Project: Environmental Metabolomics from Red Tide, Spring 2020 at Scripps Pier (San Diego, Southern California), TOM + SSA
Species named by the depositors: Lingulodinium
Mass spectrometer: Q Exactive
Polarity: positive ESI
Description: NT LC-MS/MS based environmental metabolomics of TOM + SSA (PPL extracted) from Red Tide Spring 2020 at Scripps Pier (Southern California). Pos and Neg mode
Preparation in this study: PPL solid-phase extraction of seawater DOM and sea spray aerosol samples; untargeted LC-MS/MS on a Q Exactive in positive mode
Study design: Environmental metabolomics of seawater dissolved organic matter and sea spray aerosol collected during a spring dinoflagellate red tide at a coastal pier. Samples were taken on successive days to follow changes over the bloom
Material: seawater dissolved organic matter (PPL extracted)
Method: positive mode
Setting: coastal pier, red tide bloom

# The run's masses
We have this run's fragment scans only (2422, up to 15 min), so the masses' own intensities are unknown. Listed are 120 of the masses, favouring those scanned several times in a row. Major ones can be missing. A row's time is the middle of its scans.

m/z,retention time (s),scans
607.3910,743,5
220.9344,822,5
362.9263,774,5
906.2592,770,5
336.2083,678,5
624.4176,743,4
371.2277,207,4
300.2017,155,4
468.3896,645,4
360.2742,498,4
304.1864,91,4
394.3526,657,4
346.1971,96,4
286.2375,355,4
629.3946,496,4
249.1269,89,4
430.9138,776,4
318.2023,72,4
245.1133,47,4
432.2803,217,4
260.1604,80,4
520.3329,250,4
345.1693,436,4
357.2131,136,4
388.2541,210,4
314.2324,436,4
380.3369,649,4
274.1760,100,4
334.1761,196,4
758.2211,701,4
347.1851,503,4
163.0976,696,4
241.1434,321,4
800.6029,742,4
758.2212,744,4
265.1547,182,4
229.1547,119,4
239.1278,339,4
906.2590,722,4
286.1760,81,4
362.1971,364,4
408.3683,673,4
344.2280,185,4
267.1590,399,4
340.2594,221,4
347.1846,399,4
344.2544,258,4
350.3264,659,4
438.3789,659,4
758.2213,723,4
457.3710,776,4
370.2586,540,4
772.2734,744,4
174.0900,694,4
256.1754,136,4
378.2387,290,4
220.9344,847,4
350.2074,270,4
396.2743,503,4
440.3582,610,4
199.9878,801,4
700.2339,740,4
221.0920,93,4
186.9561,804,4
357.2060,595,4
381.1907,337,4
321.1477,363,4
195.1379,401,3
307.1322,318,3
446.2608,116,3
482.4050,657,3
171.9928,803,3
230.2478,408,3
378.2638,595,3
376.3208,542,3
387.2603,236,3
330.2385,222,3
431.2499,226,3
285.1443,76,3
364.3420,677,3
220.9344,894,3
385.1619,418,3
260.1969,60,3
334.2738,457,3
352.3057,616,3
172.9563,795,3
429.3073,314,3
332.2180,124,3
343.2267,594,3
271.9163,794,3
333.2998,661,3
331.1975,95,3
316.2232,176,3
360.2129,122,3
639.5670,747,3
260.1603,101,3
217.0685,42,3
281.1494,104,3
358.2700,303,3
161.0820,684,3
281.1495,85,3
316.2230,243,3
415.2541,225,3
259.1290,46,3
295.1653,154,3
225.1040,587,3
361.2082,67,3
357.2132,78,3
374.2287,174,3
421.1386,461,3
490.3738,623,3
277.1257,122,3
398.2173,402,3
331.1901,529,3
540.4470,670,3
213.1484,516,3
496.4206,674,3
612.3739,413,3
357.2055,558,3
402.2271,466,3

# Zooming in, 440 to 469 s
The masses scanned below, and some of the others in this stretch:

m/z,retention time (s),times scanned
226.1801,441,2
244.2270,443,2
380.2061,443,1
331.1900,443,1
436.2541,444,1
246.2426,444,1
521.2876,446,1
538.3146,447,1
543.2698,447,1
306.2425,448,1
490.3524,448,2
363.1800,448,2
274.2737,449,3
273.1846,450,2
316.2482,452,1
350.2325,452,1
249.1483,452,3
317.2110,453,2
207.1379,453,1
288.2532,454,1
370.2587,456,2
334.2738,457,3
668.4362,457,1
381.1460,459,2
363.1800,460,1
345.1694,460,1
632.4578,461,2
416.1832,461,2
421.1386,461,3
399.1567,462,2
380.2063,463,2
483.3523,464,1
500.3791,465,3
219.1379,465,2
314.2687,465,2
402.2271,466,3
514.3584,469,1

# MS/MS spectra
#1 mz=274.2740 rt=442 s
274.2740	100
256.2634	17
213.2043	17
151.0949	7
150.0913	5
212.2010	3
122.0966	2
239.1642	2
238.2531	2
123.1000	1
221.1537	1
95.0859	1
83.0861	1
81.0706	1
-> C16H36NO2+; most likely C16H35NO2 as [M+H]+. No structure assigned.

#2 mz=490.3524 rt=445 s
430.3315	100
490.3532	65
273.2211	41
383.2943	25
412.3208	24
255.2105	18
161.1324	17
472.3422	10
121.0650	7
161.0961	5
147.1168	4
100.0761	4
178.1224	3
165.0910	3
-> Composition C29H48NO5+; not identified further. Class: Steroids and steroid derivatives.
Peaks: m/z 490.3532 C29H48NO5+ precursor; m/z 472.3422 C29H46NO4+ (loss of H2O); m/z 430.3315 C27H44NO3+ (loss of C2H4O2); m/z 412.3208 C27H42NO2+ (loss of C2H6O3); m/z 383.2943 C26H39O2+ (loss of C3H9NO3); m/z 273.2211 C19H29O+; m/z 255.2105 C19H27+; m/z 161.1324 C12H17+; m/z 161.0961 C11H13O+; m/z 147.1168 C11H15+; m/z 121.0650 C8H9O+

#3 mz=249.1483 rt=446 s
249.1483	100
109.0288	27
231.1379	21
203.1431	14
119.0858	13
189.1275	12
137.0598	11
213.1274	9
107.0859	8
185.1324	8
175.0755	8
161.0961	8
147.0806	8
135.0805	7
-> C15H21O3+; most likely C15H20O3 as [M+H]+. No structure assigned.
Peaks: m/z 249.1483 C15H21O3+ precursor; m/z 231.1379 C15H19O2+ (loss of H2O); m/z 213.1274 C15H17O+ (loss of 2 H2O); m/z 203.1431 C14H19O+ (loss of CH2O2); m/z 189.1275 C13H17O+ (loss of C2H4O2); m/z 185.1324 C14H17+ (loss of CH2O2 + H2O); m/z 175.0755 C11H11O2+ (loss of C4H10O); m/z 161.0961 C11H13O+ (loss of C4H8O2); m/z 147.0806 C10H11O+ (loss of C5H10O2); m/z 137.0598 C8H9O2+ (loss of C7H12O); m/z 135.0805 C9H11O+ (loss of C6H10O2); m/z 119.0858 C9H11+ (loss of C6H10O3); m/z 109.0288 C6H5O2+ (loss of C9H16O); m/z 107.0859 C8H11+ (loss of C7H10O3)

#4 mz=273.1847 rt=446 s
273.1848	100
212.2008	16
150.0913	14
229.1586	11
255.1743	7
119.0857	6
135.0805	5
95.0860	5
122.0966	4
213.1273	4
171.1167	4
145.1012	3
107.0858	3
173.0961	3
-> Composition C18H25O2+; not identified further.
Peaks: m/z 273.1848 C18H25O2+ precursor; m/z 255.1743 C18H23O+ (loss of H2O); m/z 229.1586 C16H21O+ (loss of C2H4O); m/z 213.1273 C15H17O+ (loss of C3H8O); m/z 173.0961 C12H13O+ (loss of C6H12O); m/z 171.1167 C13H15+ (loss of C5H10O2); m/z 145.1012 C11H13+ (loss of C7H12O2); m/z 135.0805 C9H11O+ (loss of C9H14O); m/z 119.0857 C9H11+ (loss of C9H14O2); m/z 107.0858 C8H11+ (loss of C10H14O2); m/z 95.0860 C7H11+ (loss of C11H14O2)

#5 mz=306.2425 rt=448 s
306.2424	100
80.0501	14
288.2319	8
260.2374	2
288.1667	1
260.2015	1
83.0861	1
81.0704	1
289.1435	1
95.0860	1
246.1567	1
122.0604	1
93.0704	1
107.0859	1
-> Composition C19H32NO2+; not identified further.
Peaks: m/z 306.2424 C19H32NO2+ precursor; m/z 288.2319 C19H30NO+ (loss of H2O); m/z 260.2374 C18H30N+ (loss of CH2O2); m/z 260.2015 C17H26NO+ (loss of C2H6O); m/z 122.0604 C7H8NO+ (loss of C12H24O); m/z 107.0859 C8H11+ (loss of C11H21NO2); m/z 95.0860 C7H11+; m/z 93.0704 C7H9+; m/z 83.0861 C6H11+; m/z 81.0704 C6H9+; m/z 80.0501 C5H6N+

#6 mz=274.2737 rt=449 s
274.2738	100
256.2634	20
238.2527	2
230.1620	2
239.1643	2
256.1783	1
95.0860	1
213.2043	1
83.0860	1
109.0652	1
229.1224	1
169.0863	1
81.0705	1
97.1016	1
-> C16H36NO2+; most likely C16H35NO2 as [M+H]+. No structure assigned.
Peaks: m/z 274.2738 C16H36NO2+ precursor; m/z 256.2634 C16H34NO+ (loss of H2O); m/z 238.2527 C16H32N+ (loss of 2 H2O); m/z 97.1016 C7H13+; m/z 95.0860 C7H11+; m/z 83.0860 C6H11+; m/z 81.0705 C6H9+

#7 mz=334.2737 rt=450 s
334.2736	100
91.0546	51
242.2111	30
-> C21H36NO2+; most likely C21H36NO2 as [M]+. No structure assigned. Class: Benzene and substituted derivatives.
Ranked candidates for C21H36NO2 [M]+: C[N+](C)(CCCCCCCCCCCC(=O)O)Cc1ccccc1 (in silico): 0.19; benzyl-(2-decoxy-2-oxoethyl)-dimethylazanium, CCCCCCCCCCOC(=O)C[N+](C)(C)Cc1ccccc1: 0.05; none of these: 0.76
Peaks: m/z 334.2736 C21H36NO2+ precursor; m/z 242.2111 C14H28NO2+ (loss of C7H8); m/z 91.0546 C7H7+

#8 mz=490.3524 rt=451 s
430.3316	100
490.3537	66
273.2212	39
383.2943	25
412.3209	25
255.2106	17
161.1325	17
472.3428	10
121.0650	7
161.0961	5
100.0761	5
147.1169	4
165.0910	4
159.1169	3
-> Composition C29H48NO5+; not identified further. Class: Steroids and steroid derivatives.
Peaks: m/z 490.3537 C29H48NO5+ precursor; m/z 472.3428 C29H46NO4+ (loss of H2O); m/z 430.3316 C27H44NO3+ (loss of C2H4O2); m/z 412.3209 C27H42NO2+ (loss of C2H6O3); m/z 383.2943 C26H39O2+ (loss of C3H9NO3); m/z 273.2212 C19H29O+; m/z 255.2106 C19H27+; m/z 161.1325 C12H17+; m/z 161.0961 C11H13O+; m/z 147.1169 C11H15+; m/z 121.0650 C8H9O+; m/z 100.0761 C5H10NO+

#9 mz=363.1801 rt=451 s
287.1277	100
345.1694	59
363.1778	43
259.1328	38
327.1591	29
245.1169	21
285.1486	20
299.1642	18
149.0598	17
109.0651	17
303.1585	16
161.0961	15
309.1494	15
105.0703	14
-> C20H27O6+; most likely C20H26O6 as [M+H]+. No structure assigned.
Peaks: m/z 363.1778 C20H27O6+ precursor; m/z 345.1694 C20H25O5+ (loss of H2O); m/z 327.1591 C20H23O4+ (loss of 2 H2O); m/z 309.1494 C20H21O3+ (loss of 3 H2O); m/z 299.1642 C19H23O3+ (loss of CH2O2 + H2O); m/z 287.1277 C17H19O4+ (loss of C3H8O2); m/z 285.1486 C18H21O3+ (loss of C2H6O3); m/z 259.1328 C16H19O3+ (loss of C4H8O3); m/z 245.1169 C15H17O3+ (loss of C5H10O3); m/z 161.0961 C11H13O+; m/z 149.0598 C9H9O2+; m/z 109.0651 C7H9O+; m/z 105.0703 C8H9+

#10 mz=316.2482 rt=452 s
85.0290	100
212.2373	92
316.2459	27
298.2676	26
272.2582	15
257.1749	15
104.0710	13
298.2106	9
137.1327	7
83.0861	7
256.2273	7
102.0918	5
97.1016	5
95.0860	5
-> [M+H]+ of CAR 10:0, C17H33NO4 (rule-based lipid annotation). Branching and the place of the chain on the backbone are not determined.
Peaks: m/z 316.2459 C17H34NO4+ precursor; m/z 272.2582 C16H34NO2+ (loss of CO2); m/z 257.1749 C14H25O4+ (loss of C3H9N); m/z 256.2273 C15H30NO2+ (loss of C2H4O2); m/z 212.2373 C14H30N+ (loss of C3H4O4); m/z 137.1327 C10H17+ (loss of C7H17NO4); m/z 104.0710 C4H10NO2+; m/z 102.0918 C5H12NO+; m/z 97.1016 C7H13+; m/z 95.0860 C7H11+; m/z 85.0290 C4H5O2+; m/z 83.0861 C6H11+

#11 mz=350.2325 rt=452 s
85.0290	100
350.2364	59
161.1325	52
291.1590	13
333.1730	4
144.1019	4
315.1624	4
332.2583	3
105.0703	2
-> Neutral losses: C3H9N to 291.1590. Formula candidates: C20H32NO4+, score 0.90. If C20H32NO4+: fragment formulas: 291.1590 C17H23O4+, 161.1325 C12H17+, 85.0290 C4H5O2+.

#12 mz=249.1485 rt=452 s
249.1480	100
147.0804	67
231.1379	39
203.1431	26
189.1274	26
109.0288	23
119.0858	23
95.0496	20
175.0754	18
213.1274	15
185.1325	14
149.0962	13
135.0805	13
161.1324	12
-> C15H21O3+; most likely C15H20O3 as [M+H]+. No structure assigned.
Peaks: m/z 249.1480 C15H21O3+ precursor; m/z 231.1379 C15H19O2+ (loss of H2O); m/z 213.1274 C15H17O+ (loss of 2 H2O); m/z 203.1431 C14H19O+ (loss of CH2O2); m/z 189.1274 C13H17O+ (loss of C2H4O2); m/z 185.1325 C14H17+ (loss of CH2O2 + H2O); m/z 175.0754 C11H11O2+ (loss of C4H10O); m/z 161.1324 C12H17+ (loss of C3H4O3); m/z 149.0962 C10H13O+ (loss of C5H8O2); m/z 147.0804 C10H11O+ (loss of C5H10O2); m/z 135.0805 C9H11O+ (loss of C6H10O2); m/z 119.0858 C9H11+ (loss of C6H10O3); m/z 109.0288 C6H5O2+ (loss of C9H16O); m/z 95.0496 C6H7O+ (loss of C9H14O2)

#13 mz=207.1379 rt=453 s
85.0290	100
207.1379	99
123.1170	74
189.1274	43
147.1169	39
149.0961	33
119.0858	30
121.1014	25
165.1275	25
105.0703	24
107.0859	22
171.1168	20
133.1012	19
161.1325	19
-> Composition C13H19O2+; not identified further.
Peaks: m/z 207.1379 C13H19O2+ precursor; m/z 189.1274 C13H17O+ (loss of H2O); m/z 171.1168 C13H15+ (loss of 2 H2O); m/z 165.1275 C11H17O+ (loss of C2H2O); m/z 161.1325 C12H17+ (loss of CH2O2); m/z 149.0961 C10H13O+ (loss of C3H6O); m/z 147.1169 C11H15+ (loss of C2H4O2); m/z 133.1012 C10H13+ (loss of C3H6O2); m/z 123.1170 C9H15+ (loss of C4H4O2); m/z 121.1014 C9H13+ (loss of C4H6O2); m/z 119.0858 C9H11+ (loss of C4H8O2); m/z 107.0859 C8H11+ (loss of C5H8O2); m/z 105.0703 C8H9+ (loss of C5H10O2); m/z 85.0290 C4H5O2+ (loss of C9H14)

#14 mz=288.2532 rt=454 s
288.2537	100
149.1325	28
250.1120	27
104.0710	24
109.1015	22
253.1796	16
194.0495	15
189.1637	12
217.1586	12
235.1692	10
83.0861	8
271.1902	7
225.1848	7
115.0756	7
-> Composition C16H34NO3+; not identified further.
Peaks: m/z 288.2537 C16H34NO3+ precursor; m/z 225.1848 C14H25O2+; m/z 189.1637 C14H21+; m/z 149.1325 C11H17+; m/z 115.0756 C6H11O2+ (loss of C10H23NO); m/z 109.1015 C8H13+; m/z 104.0710 C4H10NO2+ (loss of C12H24O); m/z 83.0861 C6H11+

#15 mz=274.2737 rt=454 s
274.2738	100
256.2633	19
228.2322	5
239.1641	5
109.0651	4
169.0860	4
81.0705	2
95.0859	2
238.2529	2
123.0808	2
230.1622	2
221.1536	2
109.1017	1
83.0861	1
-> Tentative composition C16H36NO2+.
Peaks: m/z 274.2738 C16H36NO2+ precursor; m/z 256.2633 C16H34NO+ (loss of H2O); m/z 238.2529 C16H32N+ (loss of 2 H2O); m/z 228.2322 C14H30NO+ (loss of C2H6O); m/z 109.1017 C8H13+; m/z 95.0859 C7H11+; m/z 83.0861 C6H11+; m/z 81.0705 C6H9+

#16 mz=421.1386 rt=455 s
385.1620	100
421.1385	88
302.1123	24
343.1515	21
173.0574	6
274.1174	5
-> C20H27ClNaO6+; most likely C20H27ClO6 as [M+Na]+. No structure assigned.
Ranked candidates for C20H27ClO6 [M+Na]+: CC(C)C1(O)C(Cl)C2OC23C2(C)CCC4=C(COC4=O)C2CCC3(O)C1O: 0.20; CC(C)C1C(Cl)C2OC23C2(C)CC(O)C4C(=O)OCC4C2CC2OC23C1O: 0.17; CC(C)C1C(Cl)C2OC23C2(C)CC(O)C4=C(COC4=O)C2CCC3(O)C1O: 0.10; C=C1CCC(O)C2(C)C=CC(=O)C(C)C2C(O)C2(O)C(C)C(=O)OC2C1Cl: 0.06; none of these: 0.47
Peaks: m/z 421.1385 C20H27ClNaO6+ precursor; m/z 385.1620 C20H26NaO6+ (loss of HCl); m/z 343.1515 C18H24NaO5+ (loss of C2H3ClO); m/z 302.1123 C15H19NaO5+•; m/z 173.0574 C9H10NaO2+

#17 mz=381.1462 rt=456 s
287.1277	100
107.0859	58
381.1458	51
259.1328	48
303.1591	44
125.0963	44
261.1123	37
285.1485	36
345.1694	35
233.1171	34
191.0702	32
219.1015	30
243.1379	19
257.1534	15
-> Neutral losses: HCl to 345.1694. Fragments with one fitting formula: 125.0963 C8H13O+, 107.0859 C8H11+. Formula candidates: C19H26O6P+, score 0.27.

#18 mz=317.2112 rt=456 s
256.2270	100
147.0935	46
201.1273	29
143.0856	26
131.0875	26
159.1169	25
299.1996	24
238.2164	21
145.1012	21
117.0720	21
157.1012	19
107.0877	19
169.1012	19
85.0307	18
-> Composition C20H29O3+; not identified further.

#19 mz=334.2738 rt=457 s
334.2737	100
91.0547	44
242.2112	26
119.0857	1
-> C21H36NO2+; most likely C21H36NO2 as [M]+. No structure assigned. Class: Benzene and substituted derivatives.
Ranked candidates for C21H36NO2 [M]+: C[N+](C)(CCCCCCCCCCCC(=O)O)Cc1ccccc1 (in silico): 0.19; benzyl-(2-decoxy-2-oxoethyl)-dimethylazanium, CCCCCCCCCCOC(=O)C[N+](C)(C)Cc1ccccc1: 0.05; none of these: 0.76
Peaks: m/z 334.2737 C21H36NO2+ precursor; m/z 242.2112 C14H28NO2+ (loss of C7H8); m/z 91.0547 C7H7+

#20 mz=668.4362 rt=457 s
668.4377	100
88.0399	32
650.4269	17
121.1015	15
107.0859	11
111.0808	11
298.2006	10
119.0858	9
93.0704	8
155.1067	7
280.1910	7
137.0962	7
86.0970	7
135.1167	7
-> Composition C36H62NO10+; not identified further.
Peaks: m/z 668.4377 C36H62NO10+ precursor; m/z 650.4269 C36H60NO9+ (loss of H2O); m/z 280.1910 C16H26NO3+; m/z 155.1067 C9H15O2+; m/z 137.0962 C9H13O+; m/z 135.1167 C10H15+; m/z 121.1015 C9H13+; m/z 119.0858 C9H11+; m/z 111.0808 C7H11O+; m/z 107.0859 C8H11+; m/z 93.0704 C7H9+; m/z 88.0399 C3H6NO2+; m/z 86.0970 C5H12N+

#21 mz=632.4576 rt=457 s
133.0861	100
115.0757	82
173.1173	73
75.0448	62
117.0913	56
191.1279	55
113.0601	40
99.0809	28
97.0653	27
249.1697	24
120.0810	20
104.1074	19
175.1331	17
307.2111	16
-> Composition C30H66NO12+; not identified further.
Peaks: m/z 307.2111 C15H31O6+; m/z 249.1697 C12H25O5+; m/z 191.1279 C9H19O4+; m/z 175.1331 C9H19O3+; m/z 173.1173 C9H17O3+; m/z 133.0861 C6H13O3+; m/z 117.0913 C6H13O2+; m/z 115.0757 C6H11O2+; m/z 113.0601 C6H9O2+; m/z 99.0809 C6H11O+; m/z 97.0653 C6H9O+; m/z 75.0448 C3H7O2+

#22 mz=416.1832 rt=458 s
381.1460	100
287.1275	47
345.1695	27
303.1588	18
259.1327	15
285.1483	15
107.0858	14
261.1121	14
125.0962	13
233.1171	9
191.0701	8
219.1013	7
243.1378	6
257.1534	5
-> Elutes with scan 16, and the two masses fit one molecule, C20H27ClO6, as [M+Na]+ there and [M+NH4]+ here. So this ion is probably C20H31ClNO6+.
Peaks: m/z 381.1460 C20H26ClO5+ (loss of H2O + NH3); m/z 303.1588 C18H23O4+; m/z 287.1275 C17H19O4+; m/z 285.1483 C18H21O3+; m/z 257.1534 C17H21O2+; m/z 233.1171 C14H17O3+ (loss of C6H14ClNO3); m/z 219.1013 C13H15O3+ (loss of C7H16ClNO3); m/z 191.0701 C11H11O3+; m/z 125.0962 C8H13O+; m/z 107.0858 C8H11+

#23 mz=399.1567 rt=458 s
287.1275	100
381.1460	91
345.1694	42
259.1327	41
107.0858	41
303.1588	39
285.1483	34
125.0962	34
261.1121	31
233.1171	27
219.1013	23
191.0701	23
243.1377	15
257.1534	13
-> Comes out with scan 16, and together they fit one molecule, C20H27ClO6, as [M+Na]+ there and [M+H]+ here. From this scan alone: Probably not a sample metabolite as such: calcium adduct ion, CaC17H29NO7+.

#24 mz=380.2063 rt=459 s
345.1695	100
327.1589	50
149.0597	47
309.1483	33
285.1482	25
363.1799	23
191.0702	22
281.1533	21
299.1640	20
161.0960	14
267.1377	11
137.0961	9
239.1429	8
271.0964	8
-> C20H30NO6+; most likely C20H26O6 as [M+NH4]+. No structure assigned.
Peaks: m/z 363.1799 C20H27O6+ (loss of NH3); m/z 345.1695 C20H25O5+ (loss of H2O + NH3); m/z 327.1589 C20H23O4+ (loss of 2 H2O + NH3); m/z 309.1483 C20H21O3+; m/z 299.1640 C19H23O3+; m/z 285.1482 C18H21O3+; m/z 281.1533 C19H21O2+; m/z 267.1377 C18H19O2+; m/z 239.1429 C17H19O+; m/z 191.0702 C11H11O3+ (loss of C9H19NO3); m/z 161.0960 C11H13O+; m/z 149.0597 C9H9O2+; m/z 137.0961 C9H13O+

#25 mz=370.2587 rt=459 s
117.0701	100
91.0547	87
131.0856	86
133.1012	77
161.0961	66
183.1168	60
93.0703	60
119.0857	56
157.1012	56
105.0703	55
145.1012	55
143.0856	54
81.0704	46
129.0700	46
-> Composition C20H36NO5+; not identified further.
Peaks: m/z 183.1168 C14H15+; m/z 161.0961 C11H13O+; m/z 157.1012 C12H13+; m/z 145.1012 C11H13+; m/z 143.0856 C11H11+; m/z 133.1012 C10H13+; m/z 131.0856 C10H11+; m/z 129.0700 C10H9+; m/z 119.0857 C9H11+; m/z 117.0701 C9H9+; m/z 105.0703 C8H9+; m/z 93.0703 C7H9+; m/z 91.0547 C7H7+; m/z 81.0704 C6H9+

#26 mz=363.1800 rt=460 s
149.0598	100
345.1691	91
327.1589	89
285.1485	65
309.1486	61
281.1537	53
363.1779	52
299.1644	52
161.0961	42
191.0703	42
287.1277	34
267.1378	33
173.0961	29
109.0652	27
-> Neutral losses: H2O to 345.1691, 2 H2O to 327.1589, 3 H2O to 309.1486, CH2O2 + H2O to 299.1644. Fragments with one fitting formula: 161.0961 C11H13O+, 109.0652 C7H9O+.

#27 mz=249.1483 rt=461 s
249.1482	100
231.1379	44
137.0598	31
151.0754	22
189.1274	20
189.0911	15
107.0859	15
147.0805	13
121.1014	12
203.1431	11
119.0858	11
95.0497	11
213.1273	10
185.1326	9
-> C15H21O3+; most likely C15H20O3 as [M+H]+. No structure assigned.
Peaks: m/z 249.1482 C15H21O3+ precursor; m/z 231.1379 C15H19O2+ (loss of H2O); m/z 213.1273 C15H17O+ (loss of 2 H2O); m/z 203.1431 C14H19O+ (loss of CH2O2); m/z 189.1274 C13H17O+ (loss of C2H4O2); m/z 189.0911 C12H13O2+ (loss of C3H8O); m/z 185.1326 C14H17+ (loss of CH2O2 + H2O); m/z 151.0754 C9H11O2+ (loss of C6H10O); m/z 147.0805 C10H11O+ (loss of C5H10O2); m/z 137.0598 C8H9O2+ (loss of C7H12O); m/z 121.1014 C9H13+ (loss of C6H8O3); m/z 119.0858 C9H11+ (loss of C6H10O3); m/z 107.0859 C8H11+ (loss of C7H10O3); m/z 95.0497 C6H7O+ (loss of C9H14O2)

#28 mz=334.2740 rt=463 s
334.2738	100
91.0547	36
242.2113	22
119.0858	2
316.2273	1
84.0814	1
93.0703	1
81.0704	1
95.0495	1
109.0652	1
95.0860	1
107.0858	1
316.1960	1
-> C21H36NO2+; most likely C21H36NO2 as [M]+. No structure assigned.
Ranked candidates for C21H36NO2 [M]+: C[N+](C)(CCCCCCCCCCCC(=O)O)Cc1ccccc1 (in silico): 0.19; benzyl-(2-decoxy-2-oxoethyl)-dimethylazanium, CCCCCCCCCCOC(=O)C[N+](C)(C)Cc1ccccc1: 0.05; none of these: 0.76
Peaks: m/z 334.2738 C21H36NO2+ precursor; m/z 242.2113 C14H28NO2+ (loss of C7H8); m/z 119.0858 C9H11+; m/z 91.0547 C7H7+

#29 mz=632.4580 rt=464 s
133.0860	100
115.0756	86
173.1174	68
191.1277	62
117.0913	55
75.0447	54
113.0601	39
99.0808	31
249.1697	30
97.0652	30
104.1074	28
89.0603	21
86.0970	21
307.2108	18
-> Composition C30H66NO12+; not identified further.
Peaks: m/z 249.1697 C12H25O5+; m/z 191.1277 C9H19O4+; m/z 173.1174 C9H17O3+; m/z 133.0860 C6H13O3+; m/z 117.0913 C6H13O2+; m/z 115.0756 C6H11O2+; m/z 113.0601 C6H9O2+; m/z 99.0808 C6H11O+; m/z 97.0652 C6H9O+; m/z 89.0603 C4H9O2+; m/z 75.0447 C3H7O2+

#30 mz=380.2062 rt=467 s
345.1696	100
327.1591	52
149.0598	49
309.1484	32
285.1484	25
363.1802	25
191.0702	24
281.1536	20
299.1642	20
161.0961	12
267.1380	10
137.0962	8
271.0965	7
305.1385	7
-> C20H30NO6+; most likely C20H26O6 as [M+NH4]+. No structure assigned.
Peaks: m/z 363.1802 C20H27O6+ (loss of NH3); m/z 345.1696 C20H25O5+ (loss of H2O + NH3); m/z 327.1591 C20H23O4+ (loss of 2 H2O + NH3); m/z 309.1484 C20H21O3+; m/z 305.1385 C17H21O5+ (loss of C3H9NO); m/z 299.1642 C19H23O3+; m/z 285.1484 C18H21O3+; m/z 281.1536 C19H21O2+; m/z 267.1380 C18H19O2+; m/z 191.0702 C11H11O3+ (loss of C9H19NO3); m/z 161.0961 C11H13O+; m/z 149.0598 C9H9O2+; m/z 137.0962 C9H13O+

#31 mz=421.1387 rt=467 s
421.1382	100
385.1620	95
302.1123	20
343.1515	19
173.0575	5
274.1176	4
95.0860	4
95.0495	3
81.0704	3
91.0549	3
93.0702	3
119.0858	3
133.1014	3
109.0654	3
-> C20H27ClNaO6+; most likely C20H27ClO6 as [M+Na]+. No structure assigned.
Ranked candidates for C20H27ClO6 [M+Na]+: CC(C)C1(O)C(Cl)C2OC23C2(C)CCC4=C(COC4=O)C2CCC3(O)C1O: 0.20; CC(C)C1C(Cl)C2OC23C2(C)CC(O)C4C(=O)OCC4C2CC2OC23C1O: 0.17; CC(C)C1C(Cl)C2OC23C2(C)CC(O)C4=C(COC4=O)C2CCC3(O)C1O: 0.10; C=C1CCC(O)C2(C)C=CC(=O)C(C)C2C(O)C2(O)C(C)C(=O)OC2C1Cl: 0.06; none of these: 0.47
Peaks: m/z 421.1382 C20H27ClNaO6+ precursor; m/z 385.1620 C20H26NaO6+ (loss of HCl); m/z 343.1515 C18H24NaO5+ (loss of C2H3ClO); m/z 302.1123 C15H19NaO5+•; m/z 173.0575 C9H10NaO2+

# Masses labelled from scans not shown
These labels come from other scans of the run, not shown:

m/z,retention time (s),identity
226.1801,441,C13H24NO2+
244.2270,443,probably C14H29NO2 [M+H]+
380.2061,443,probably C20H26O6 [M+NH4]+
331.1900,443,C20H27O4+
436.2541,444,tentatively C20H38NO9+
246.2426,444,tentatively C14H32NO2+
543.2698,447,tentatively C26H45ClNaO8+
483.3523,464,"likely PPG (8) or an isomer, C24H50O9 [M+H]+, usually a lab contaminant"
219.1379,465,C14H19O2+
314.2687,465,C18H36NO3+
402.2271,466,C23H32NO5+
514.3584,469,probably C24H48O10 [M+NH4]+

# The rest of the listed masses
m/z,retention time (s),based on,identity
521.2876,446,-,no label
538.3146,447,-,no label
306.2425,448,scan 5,C19H32NO2+
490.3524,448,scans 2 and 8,C29H48NO5+
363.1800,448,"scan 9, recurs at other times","probably C20H26O6 [M+H]+ (perhaps background, or a peak's tail)"
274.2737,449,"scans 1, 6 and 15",probably C16H35NO2 [M+H]+
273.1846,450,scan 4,C18H25O2+
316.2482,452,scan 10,"CAR 10:0, C17H33NO4 [M+H]+"
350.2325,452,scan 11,no label
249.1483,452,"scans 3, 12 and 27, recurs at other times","probably C15H20O3 [M+H]+ (perhaps background, or a peak's tail)"
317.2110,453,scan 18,probably C20H29O3+
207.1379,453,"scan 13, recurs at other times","C13H19O2+ (perhaps background, or a peak's tail)"
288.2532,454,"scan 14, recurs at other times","C16H34NO3+ (perhaps background, or a peak's tail)"
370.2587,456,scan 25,C20H36NO5+
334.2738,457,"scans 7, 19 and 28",probably C21H36NO2 [M]+
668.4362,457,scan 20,C36H62NO10+
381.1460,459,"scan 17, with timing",probably [M+H-H2O]+ of the molecule that gives 416.1832 (C20H27ClO6)
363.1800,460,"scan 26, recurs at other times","no label (perhaps background, or a peak's tail)"
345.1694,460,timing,probably [M+H-H2O]+ of the molecule that gives 380.2063 (C20H26O6)
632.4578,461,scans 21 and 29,C30H66NO12+
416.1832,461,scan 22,probably C20H27ClO6 [M+NH4]+
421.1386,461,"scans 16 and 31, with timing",probably [M+Na]+ of the molecule that gives 416.1832 (C20H27ClO6)
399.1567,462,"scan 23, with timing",probably [M+H]+ of the molecule that gives 416.1832 (C20H27ClO6)
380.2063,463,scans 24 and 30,probably C20H26O6 [M+NH4]+
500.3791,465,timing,"probably [M+NH4]+ of the molecule that gives 483.3523 (likely PPG (8) or an isomer), usually a lab contaminant"

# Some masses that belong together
- At 461 s, 4 masses probably come from one molecule, C20H27ClO6: 416.1832 [M+NH4]+, 399.1567 [M+H]+, 421.1386 [M+Na]+ and 381.1460 [M+H-H2O]+.
- At 463 s, 2 masses probably come from one molecule, C20H26O6: 380.2063 [M+NH4]+ and 345.1694 [M+H-H2O]+.
- At 464 s, 2 masses probably come from one molecule, likely PPG (8) or an isomer (C24H50O9), usually a lab contaminant: 483.3523 [M+H]+ and 500.3791 [M+NH4]+.